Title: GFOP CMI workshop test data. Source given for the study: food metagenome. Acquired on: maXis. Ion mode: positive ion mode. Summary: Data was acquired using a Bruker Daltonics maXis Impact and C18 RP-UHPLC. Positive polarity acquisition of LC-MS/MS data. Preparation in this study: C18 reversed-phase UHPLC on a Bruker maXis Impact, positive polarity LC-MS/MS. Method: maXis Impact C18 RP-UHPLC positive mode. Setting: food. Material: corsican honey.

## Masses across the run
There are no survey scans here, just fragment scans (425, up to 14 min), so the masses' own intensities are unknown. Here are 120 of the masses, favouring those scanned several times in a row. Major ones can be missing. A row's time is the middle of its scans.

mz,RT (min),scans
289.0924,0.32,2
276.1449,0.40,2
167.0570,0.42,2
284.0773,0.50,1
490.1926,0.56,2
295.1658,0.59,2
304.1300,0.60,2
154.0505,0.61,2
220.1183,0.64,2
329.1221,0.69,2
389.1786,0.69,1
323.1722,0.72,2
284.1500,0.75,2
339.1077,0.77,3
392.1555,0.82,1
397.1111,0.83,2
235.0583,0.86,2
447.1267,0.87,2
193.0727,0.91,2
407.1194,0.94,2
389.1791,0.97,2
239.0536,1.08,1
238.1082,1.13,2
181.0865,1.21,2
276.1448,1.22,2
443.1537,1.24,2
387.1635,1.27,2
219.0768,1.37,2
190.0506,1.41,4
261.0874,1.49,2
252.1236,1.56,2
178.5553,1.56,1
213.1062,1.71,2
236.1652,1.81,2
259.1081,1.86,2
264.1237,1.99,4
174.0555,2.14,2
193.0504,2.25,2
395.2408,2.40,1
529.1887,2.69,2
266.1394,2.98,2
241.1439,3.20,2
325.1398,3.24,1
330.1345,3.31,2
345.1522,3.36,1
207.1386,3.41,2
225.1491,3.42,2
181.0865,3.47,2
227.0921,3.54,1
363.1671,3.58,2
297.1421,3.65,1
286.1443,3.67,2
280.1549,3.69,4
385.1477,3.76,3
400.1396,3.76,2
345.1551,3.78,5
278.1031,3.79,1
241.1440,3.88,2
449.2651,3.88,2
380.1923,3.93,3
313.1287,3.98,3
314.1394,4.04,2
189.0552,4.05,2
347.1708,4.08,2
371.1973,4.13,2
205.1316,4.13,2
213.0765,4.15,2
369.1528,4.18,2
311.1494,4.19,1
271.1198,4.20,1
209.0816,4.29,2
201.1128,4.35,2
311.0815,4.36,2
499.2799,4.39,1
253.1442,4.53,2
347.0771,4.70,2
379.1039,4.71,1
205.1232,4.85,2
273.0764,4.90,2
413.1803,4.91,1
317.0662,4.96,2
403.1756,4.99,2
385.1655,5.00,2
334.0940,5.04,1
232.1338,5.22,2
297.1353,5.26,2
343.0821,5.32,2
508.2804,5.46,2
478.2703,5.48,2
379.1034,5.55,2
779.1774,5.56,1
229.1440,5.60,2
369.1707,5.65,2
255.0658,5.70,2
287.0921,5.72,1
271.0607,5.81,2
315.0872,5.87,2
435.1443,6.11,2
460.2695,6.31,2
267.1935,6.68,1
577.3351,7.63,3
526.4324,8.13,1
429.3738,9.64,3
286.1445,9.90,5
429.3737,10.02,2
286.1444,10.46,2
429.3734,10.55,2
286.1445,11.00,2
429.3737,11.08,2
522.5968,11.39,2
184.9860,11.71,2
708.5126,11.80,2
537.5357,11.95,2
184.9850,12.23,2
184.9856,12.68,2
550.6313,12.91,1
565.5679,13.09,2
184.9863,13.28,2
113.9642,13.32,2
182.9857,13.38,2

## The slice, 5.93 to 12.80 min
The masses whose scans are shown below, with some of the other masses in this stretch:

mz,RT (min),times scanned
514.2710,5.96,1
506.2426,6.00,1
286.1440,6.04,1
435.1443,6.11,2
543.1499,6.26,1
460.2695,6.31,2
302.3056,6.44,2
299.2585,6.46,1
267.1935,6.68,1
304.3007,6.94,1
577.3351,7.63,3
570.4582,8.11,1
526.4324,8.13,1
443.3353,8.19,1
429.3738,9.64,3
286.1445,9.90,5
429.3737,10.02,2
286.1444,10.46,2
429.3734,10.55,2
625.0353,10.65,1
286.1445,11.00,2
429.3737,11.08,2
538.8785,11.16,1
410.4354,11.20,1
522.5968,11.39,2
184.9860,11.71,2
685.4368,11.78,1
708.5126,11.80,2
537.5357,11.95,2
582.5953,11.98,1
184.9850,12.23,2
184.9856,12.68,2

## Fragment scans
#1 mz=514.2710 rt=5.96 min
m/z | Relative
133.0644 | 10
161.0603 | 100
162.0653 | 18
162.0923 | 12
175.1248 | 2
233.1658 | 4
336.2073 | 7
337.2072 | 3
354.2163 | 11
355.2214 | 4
Tentative composition C31H36N3O4+. (p = 0.65).
Fragment ions: m/z 161.0603 C10H9O2+; m/z 162.0923 C10H12NO+; m/z 233.1658 C14H21N2O+; m/z 336.2073 C21H26N3O+

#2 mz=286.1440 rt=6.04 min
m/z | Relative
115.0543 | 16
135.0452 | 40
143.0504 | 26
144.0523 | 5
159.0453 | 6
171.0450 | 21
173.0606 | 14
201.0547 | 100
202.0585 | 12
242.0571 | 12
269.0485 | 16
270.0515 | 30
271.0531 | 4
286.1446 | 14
Composition C17H20NO3+; not identified further. (p = 1.00). Class: Benzodioxoles.
Fragment ions: m/z 115.0543 C9H7+; m/z 135.0452 C8H7O2+; m/z 143.0504 C10H7O+; m/z 159.0453 C10H7O2+; m/z 171.0450 C11H7O2+; m/z 173.0606 C11H9O2+; m/z 201.0547 C12H9O3+ (C5H11N lost); m/z 286.1446 precursor

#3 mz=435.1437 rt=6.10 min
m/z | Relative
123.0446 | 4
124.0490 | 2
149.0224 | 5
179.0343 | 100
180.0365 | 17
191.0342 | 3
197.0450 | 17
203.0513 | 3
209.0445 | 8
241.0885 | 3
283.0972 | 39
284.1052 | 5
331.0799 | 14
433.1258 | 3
Ion C25H23O7+, likely [M+H]+ of C25H22O7; structure open. (p = 0.89).
Fragment ions: m/z 179.0343 C9H7O4+; m/z 197.0450 C9H9O5+; m/z 209.0445 C10H9O5+; m/z 283.0972 C17H15O4+
Candidates for C25H22O7 [M+H]+, with the chance of each: COc1cc(O)c(C(=O)C=Cc2ccccc2)c2c1CC(O)C(c1cc(O)cc(O)c1)O2 0.45; not listed 0.55

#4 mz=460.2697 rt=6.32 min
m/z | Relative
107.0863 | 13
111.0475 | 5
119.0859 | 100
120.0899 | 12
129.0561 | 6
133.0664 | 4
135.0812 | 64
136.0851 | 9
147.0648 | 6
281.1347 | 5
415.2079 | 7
Small ions: 135.0812 C9H11O+, 119.0859 C9H11+, 107.0863 C8H11+. No formula scored well. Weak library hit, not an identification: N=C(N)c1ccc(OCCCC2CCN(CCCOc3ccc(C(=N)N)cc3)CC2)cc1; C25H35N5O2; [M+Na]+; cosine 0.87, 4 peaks.

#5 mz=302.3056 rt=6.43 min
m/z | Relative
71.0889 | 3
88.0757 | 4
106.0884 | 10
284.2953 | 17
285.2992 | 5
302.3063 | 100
Composition C18H40NO2+; not identified further. (p = 1.00).
Fragment ions: m/z 88.0757 C4H10NO+; m/z 284.2953 C18H38NO+ (H2O lost); m/z 302.3063 precursor

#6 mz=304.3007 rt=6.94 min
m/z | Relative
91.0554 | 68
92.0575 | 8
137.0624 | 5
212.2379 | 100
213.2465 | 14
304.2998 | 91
[M]+ of C21H38N: Benzododecinium, CCCCCCCCCCCC[N+](C)(C)Cc1ccccc1, or an isomer much like it. (p = 0.97). Class: Benzene and substituted derivatives.
Fragment ions: m/z 91.0554 C7H7+; m/z 212.2379 C14H30N+ (C7H8 lost); m/z 304.2998 precursor

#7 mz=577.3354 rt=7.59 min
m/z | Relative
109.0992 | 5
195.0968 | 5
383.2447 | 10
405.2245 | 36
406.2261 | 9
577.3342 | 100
Composition C30H50NaO9+; not identified further.

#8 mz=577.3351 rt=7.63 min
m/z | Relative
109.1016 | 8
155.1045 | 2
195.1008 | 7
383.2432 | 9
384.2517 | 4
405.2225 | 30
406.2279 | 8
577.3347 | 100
Composition C30H50NaO9+; not identified further.

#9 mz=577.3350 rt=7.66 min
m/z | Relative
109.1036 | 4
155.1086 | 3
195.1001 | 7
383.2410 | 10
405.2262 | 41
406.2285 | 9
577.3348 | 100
Tentative composition C30H50NaO9+.
Fragment ions: m/z 195.1001 C9H16NaO3+; m/z 383.2410 C19H36NaO6+; m/z 405.2262 C21H34NaO6+; m/z 577.3348 precursor

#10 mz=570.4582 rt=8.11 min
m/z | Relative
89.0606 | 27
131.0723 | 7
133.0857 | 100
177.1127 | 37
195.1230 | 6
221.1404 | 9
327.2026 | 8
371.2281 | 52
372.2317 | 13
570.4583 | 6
Ion C29H64NO9+, likely [M+NH4]+ of C29H60O9; structure open. (p = 0.93). Class: Organooxygen compounds.
Fragment ions: m/z 89.0606 C4H9O2+; m/z 133.0857 C6H13O3+; m/z 177.1127 C8H17O4+; m/z 195.1230 C8H19O5+; m/z 327.2026 C14H31O8+; m/z 371.2281 C16H35O9+; m/z 570.4583 precursor
Candidates for C29H60O9 [M+NH4]+, with the chance of each: CCCCCCCCCCCC(C)OCCOCCOCCOCCOCCOCCOCCOCCO 0.26; CCCCCCCCCCCCCOCCOCCOCCOCCOCCOCCOCCOCCO 0.14; CCCCCCCCCCC(CC)OCCOCCOCCOCCOCCOCCOCCOCCO (in silico) 0.04; CCCCCCC(CCCCCC)OCCOCCOCCOCCOCCOCCOCCOCCO (in silico) 0.03; not listed 0.53

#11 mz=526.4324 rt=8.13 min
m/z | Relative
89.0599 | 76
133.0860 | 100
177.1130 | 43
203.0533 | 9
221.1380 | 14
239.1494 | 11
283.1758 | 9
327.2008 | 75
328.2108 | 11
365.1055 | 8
Ion C27H60NO8+, likely [M+NH4]+ of C27H56O8; structure open. (p = 0.98). Class: Organooxygen compounds.
Fragment ions: m/z 239.1494 C10H23O6+; m/z 283.1758 C12H27O7+
Candidates for C27H56O8 [M+NH4]+, with the chance of each: CCCCCCCCCCCCCOCCOCCOCCOCCOCCOCCOCCO 0.19; CCCCCCCCCCCC(C)OCCOCCOCCOCCOCCOCCOCCO (in silico) 0.10; not listed 0.71

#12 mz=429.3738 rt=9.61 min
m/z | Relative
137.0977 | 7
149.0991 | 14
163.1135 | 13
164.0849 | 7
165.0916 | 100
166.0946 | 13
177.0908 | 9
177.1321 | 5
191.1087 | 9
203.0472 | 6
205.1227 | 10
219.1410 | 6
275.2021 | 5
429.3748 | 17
Composition C29H49O2+; not identified further. A better scan would help confirm this. (p = 0.94).
Fragment ions: m/z 165.0916 C10H13O2+; m/z 177.0908 C11H13O2+; m/z 205.1227 C13H17O2+; m/z 275.2021 C18H27O2+; m/z 429.3748 precursor

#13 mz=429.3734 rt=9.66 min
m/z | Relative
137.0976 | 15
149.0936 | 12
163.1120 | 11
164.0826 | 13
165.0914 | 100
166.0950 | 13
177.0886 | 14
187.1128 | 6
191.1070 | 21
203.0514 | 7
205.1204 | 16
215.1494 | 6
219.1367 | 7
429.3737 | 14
Composition C29H49O2+; not identified further. (p = 0.94). Class: Prenol lipids. A better scan would help confirm this.
Fragment ions: m/z 137.0976 C9H13O+; m/z 163.1120 C11H15O+; m/z 165.0914 C10H13O2+; m/z 187.1128 C13H15O+; m/z 191.1070 C12H15O2+; m/z 429.3737 precursor

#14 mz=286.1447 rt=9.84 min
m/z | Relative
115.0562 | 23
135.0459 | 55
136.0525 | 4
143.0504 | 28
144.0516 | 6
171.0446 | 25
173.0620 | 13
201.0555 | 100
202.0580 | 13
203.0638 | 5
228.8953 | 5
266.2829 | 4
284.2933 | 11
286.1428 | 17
Tentative composition C17H20NO3+. This spectrum alone may not be enough to confirm it. (p = 0.75).
Fragment ions: m/z 143.0504 C10H7O+; m/z 171.0446 C11H7O2+; m/z 201.0555 C12H9O3+ (C5H11N lost); m/z 286.1428 precursor

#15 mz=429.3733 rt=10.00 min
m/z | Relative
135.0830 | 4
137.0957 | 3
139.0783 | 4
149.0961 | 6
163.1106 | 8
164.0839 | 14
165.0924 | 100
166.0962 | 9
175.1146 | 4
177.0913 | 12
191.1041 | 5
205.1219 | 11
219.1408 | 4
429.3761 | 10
Composition C29H49O2+; not identified further. (p = 0.96). Class: Prenol lipids. A better scan would help confirm this.
Fragment ions: m/z 149.0961 C10H13O+; m/z 164.0839 C10H12O2+•; m/z 165.0924 C10H13O2+; m/z 177.0913 C11H13O2+; m/z 429.3761 precursor
Candidates for C29H48O2 [M+H]+, with the chance of each: Cc1c(C)c2c(c(C)c1O)CCC(C)(C=CCC(C)CCCC(C)CCCC(C)C)O2 0.23; not listed 0.77

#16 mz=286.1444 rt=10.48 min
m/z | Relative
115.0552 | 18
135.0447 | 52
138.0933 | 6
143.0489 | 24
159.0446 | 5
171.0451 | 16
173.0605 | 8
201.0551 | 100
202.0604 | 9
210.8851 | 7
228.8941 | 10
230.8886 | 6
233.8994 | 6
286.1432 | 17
Composition C17H20NO3+; not identified further. (p = 0.98). Class: Benzodioxoles. A better scan would help confirm this.
Fragment ions: m/z 115.0552 C9H7+; m/z 135.0447 C8H7O2+; m/z 143.0489 C10H7O+; m/z 159.0446 C10H7O2+; m/z 171.0451 C11H7O2+; m/z 173.0605 C11H9O2+; m/z 201.0551 C12H9O3+ (C5H11N lost); m/z 286.1432 precursor

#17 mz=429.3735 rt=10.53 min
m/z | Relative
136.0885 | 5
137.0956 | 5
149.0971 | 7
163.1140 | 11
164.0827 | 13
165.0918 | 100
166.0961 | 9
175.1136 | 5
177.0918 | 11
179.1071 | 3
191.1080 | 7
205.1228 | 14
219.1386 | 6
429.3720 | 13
Ion C29H49O2+, likely [M+H]+ of C29H48O2; structure open. (p = 0.73). Class: Prenol lipids.
Fragment ions: m/z 149.0971 C10H13O+; m/z 165.0918 C10H13O2+; m/z 177.0918 C11H13O2+; m/z 191.1080 C12H15O2+; m/z 205.1228 C13H17O2+; m/z 219.1386 C14H19O2+; m/z 429.3720 precursor

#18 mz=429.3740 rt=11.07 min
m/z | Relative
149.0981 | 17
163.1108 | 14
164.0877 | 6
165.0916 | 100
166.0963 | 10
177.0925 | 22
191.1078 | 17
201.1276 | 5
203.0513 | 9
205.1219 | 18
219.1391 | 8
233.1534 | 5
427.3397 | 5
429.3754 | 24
Tentative composition C29H49O2+. A better scan would help confirm this. (p = 0.73).
Fragment ions: m/z 165.0916 C10H13O2+; m/z 177.0925 C11H13O2+; m/z 191.1078 C12H15O2+; m/z 201.1276 C14H17O+; m/z 219.1391 C14H19O2+; m/z 429.3754 precursor

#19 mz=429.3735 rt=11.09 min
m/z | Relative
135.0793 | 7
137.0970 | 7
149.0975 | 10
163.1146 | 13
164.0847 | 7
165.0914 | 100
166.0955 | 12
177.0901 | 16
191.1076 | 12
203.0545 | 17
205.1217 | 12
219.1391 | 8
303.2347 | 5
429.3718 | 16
Composition C29H49O2+; not identified further. (p = 0.99).
Fragment ions: m/z 137.0970 C9H13O+; m/z 149.0975 C10H13O+; m/z 165.0914 C10H13O2+; m/z 191.1076 C12H15O2+; m/z 219.1391 C14H19O2+; m/z 429.3718 precursor

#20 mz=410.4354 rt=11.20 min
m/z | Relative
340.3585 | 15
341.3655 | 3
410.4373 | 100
Ion C27H56NO+, likely [M+H]+ of C27H55NO; structure open. (p = 0.89).
Fragment ions: m/z 340.3585 C22H46NO+ (C5H10 lost); m/z 410.4373 precursor
Candidates for C27H55NO [M+H]+, with the chance of each: N-[(2R)-2-methylbutyl]docosanamide, CCCCCCCCCCCCCCCCCCCCCC(=O)NCC(C)CC 0.14; N-pentyldocosanamide, CCCCCCCCCCCCCCCCCCCCCC(=O)NCCCCC 0.08; CCCCCCCCCCCCCCCCCCCCCC(=O)NCCC(C)C (in silico) 0.04; not listed 0.74

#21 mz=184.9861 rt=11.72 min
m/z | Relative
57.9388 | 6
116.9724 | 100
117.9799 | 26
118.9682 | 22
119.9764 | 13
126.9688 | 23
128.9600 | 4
Likely inorganic or metal-containing ion. (p = 0.80)

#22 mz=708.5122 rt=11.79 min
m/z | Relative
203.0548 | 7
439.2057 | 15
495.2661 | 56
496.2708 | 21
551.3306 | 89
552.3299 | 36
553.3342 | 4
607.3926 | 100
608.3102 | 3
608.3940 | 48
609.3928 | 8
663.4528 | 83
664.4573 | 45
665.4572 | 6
Formula candidates: C46H66N3O3+ 0.11. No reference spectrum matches.

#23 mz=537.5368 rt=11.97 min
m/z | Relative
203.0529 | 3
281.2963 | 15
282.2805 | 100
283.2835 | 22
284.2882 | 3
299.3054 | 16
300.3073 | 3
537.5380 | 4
[M+H]+ of C34H68N2O2; a weak lead is N-[2-(hexadecanoylamino)ethyl]hexadecanamide, CCCCCCCCCCCCCCCC(=O)NCCNC(=O)CCCCCCCCCCCCCCC or something close to it. (p = 0.60). Class: Fatty Acyls. A better scan would help confirm this.
Fragment ions: m/z 281.2963 C18H37N2+; m/z 282.2805 C18H36NO+; m/z 537.5380 precursor

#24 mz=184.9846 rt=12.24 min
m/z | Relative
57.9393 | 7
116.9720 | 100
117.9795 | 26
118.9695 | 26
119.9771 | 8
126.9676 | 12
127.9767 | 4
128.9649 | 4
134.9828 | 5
Likely inorganic or metal-containing ion. (p = 0.80)

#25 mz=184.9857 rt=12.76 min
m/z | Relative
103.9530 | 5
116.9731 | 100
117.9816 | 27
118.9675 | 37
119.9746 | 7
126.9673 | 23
Likely inorganic or metal-containing ion. (p = 0.80)

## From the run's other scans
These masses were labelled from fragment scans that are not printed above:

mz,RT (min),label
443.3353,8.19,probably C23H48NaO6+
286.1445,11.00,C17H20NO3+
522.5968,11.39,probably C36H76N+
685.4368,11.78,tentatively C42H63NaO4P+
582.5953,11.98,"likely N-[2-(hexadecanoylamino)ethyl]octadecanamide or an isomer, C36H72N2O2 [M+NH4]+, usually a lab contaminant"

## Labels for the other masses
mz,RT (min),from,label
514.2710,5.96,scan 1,tentatively C31H36N3O4+
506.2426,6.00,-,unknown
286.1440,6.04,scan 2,C17H20NO3+
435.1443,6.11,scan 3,probably C25H22O7 [M+H]+
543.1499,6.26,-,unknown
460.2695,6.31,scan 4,unknown
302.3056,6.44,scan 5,C18H40NO2+
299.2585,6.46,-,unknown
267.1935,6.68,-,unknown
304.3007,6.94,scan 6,"Benzododecinium or an isomer, C21H38N [M]+, usually a lab contaminant"
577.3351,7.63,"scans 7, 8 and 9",probably C30H50NaO9+
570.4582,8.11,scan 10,probably C29H60O9 [M+NH4]+
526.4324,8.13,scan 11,probably C27H56O8 [M+NH4]+
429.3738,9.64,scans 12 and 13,probably C29H49O2+
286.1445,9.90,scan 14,tentatively C17H20NO3+
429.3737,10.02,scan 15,probably C29H49O2+
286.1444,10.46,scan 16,probably C17H20NO3+
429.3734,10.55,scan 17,probably C29H48O2 [M+H]+
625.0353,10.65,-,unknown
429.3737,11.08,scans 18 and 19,tentatively C29H49O2+
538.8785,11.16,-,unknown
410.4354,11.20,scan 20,probably C27H55NO [M+H]+
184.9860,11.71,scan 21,probably an inorganic or metal-containing ion
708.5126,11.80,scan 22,unknown
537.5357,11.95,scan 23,"tentatively N-[2-(hexadecanoylamino)ethyl]hexadecanamide or an isomer, C34H68N2O2 [M+H]+, usually a lab contaminant"
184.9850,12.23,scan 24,probably an inorganic or metal-containing ion
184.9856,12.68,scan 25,probably an inorganic or metal-containing ion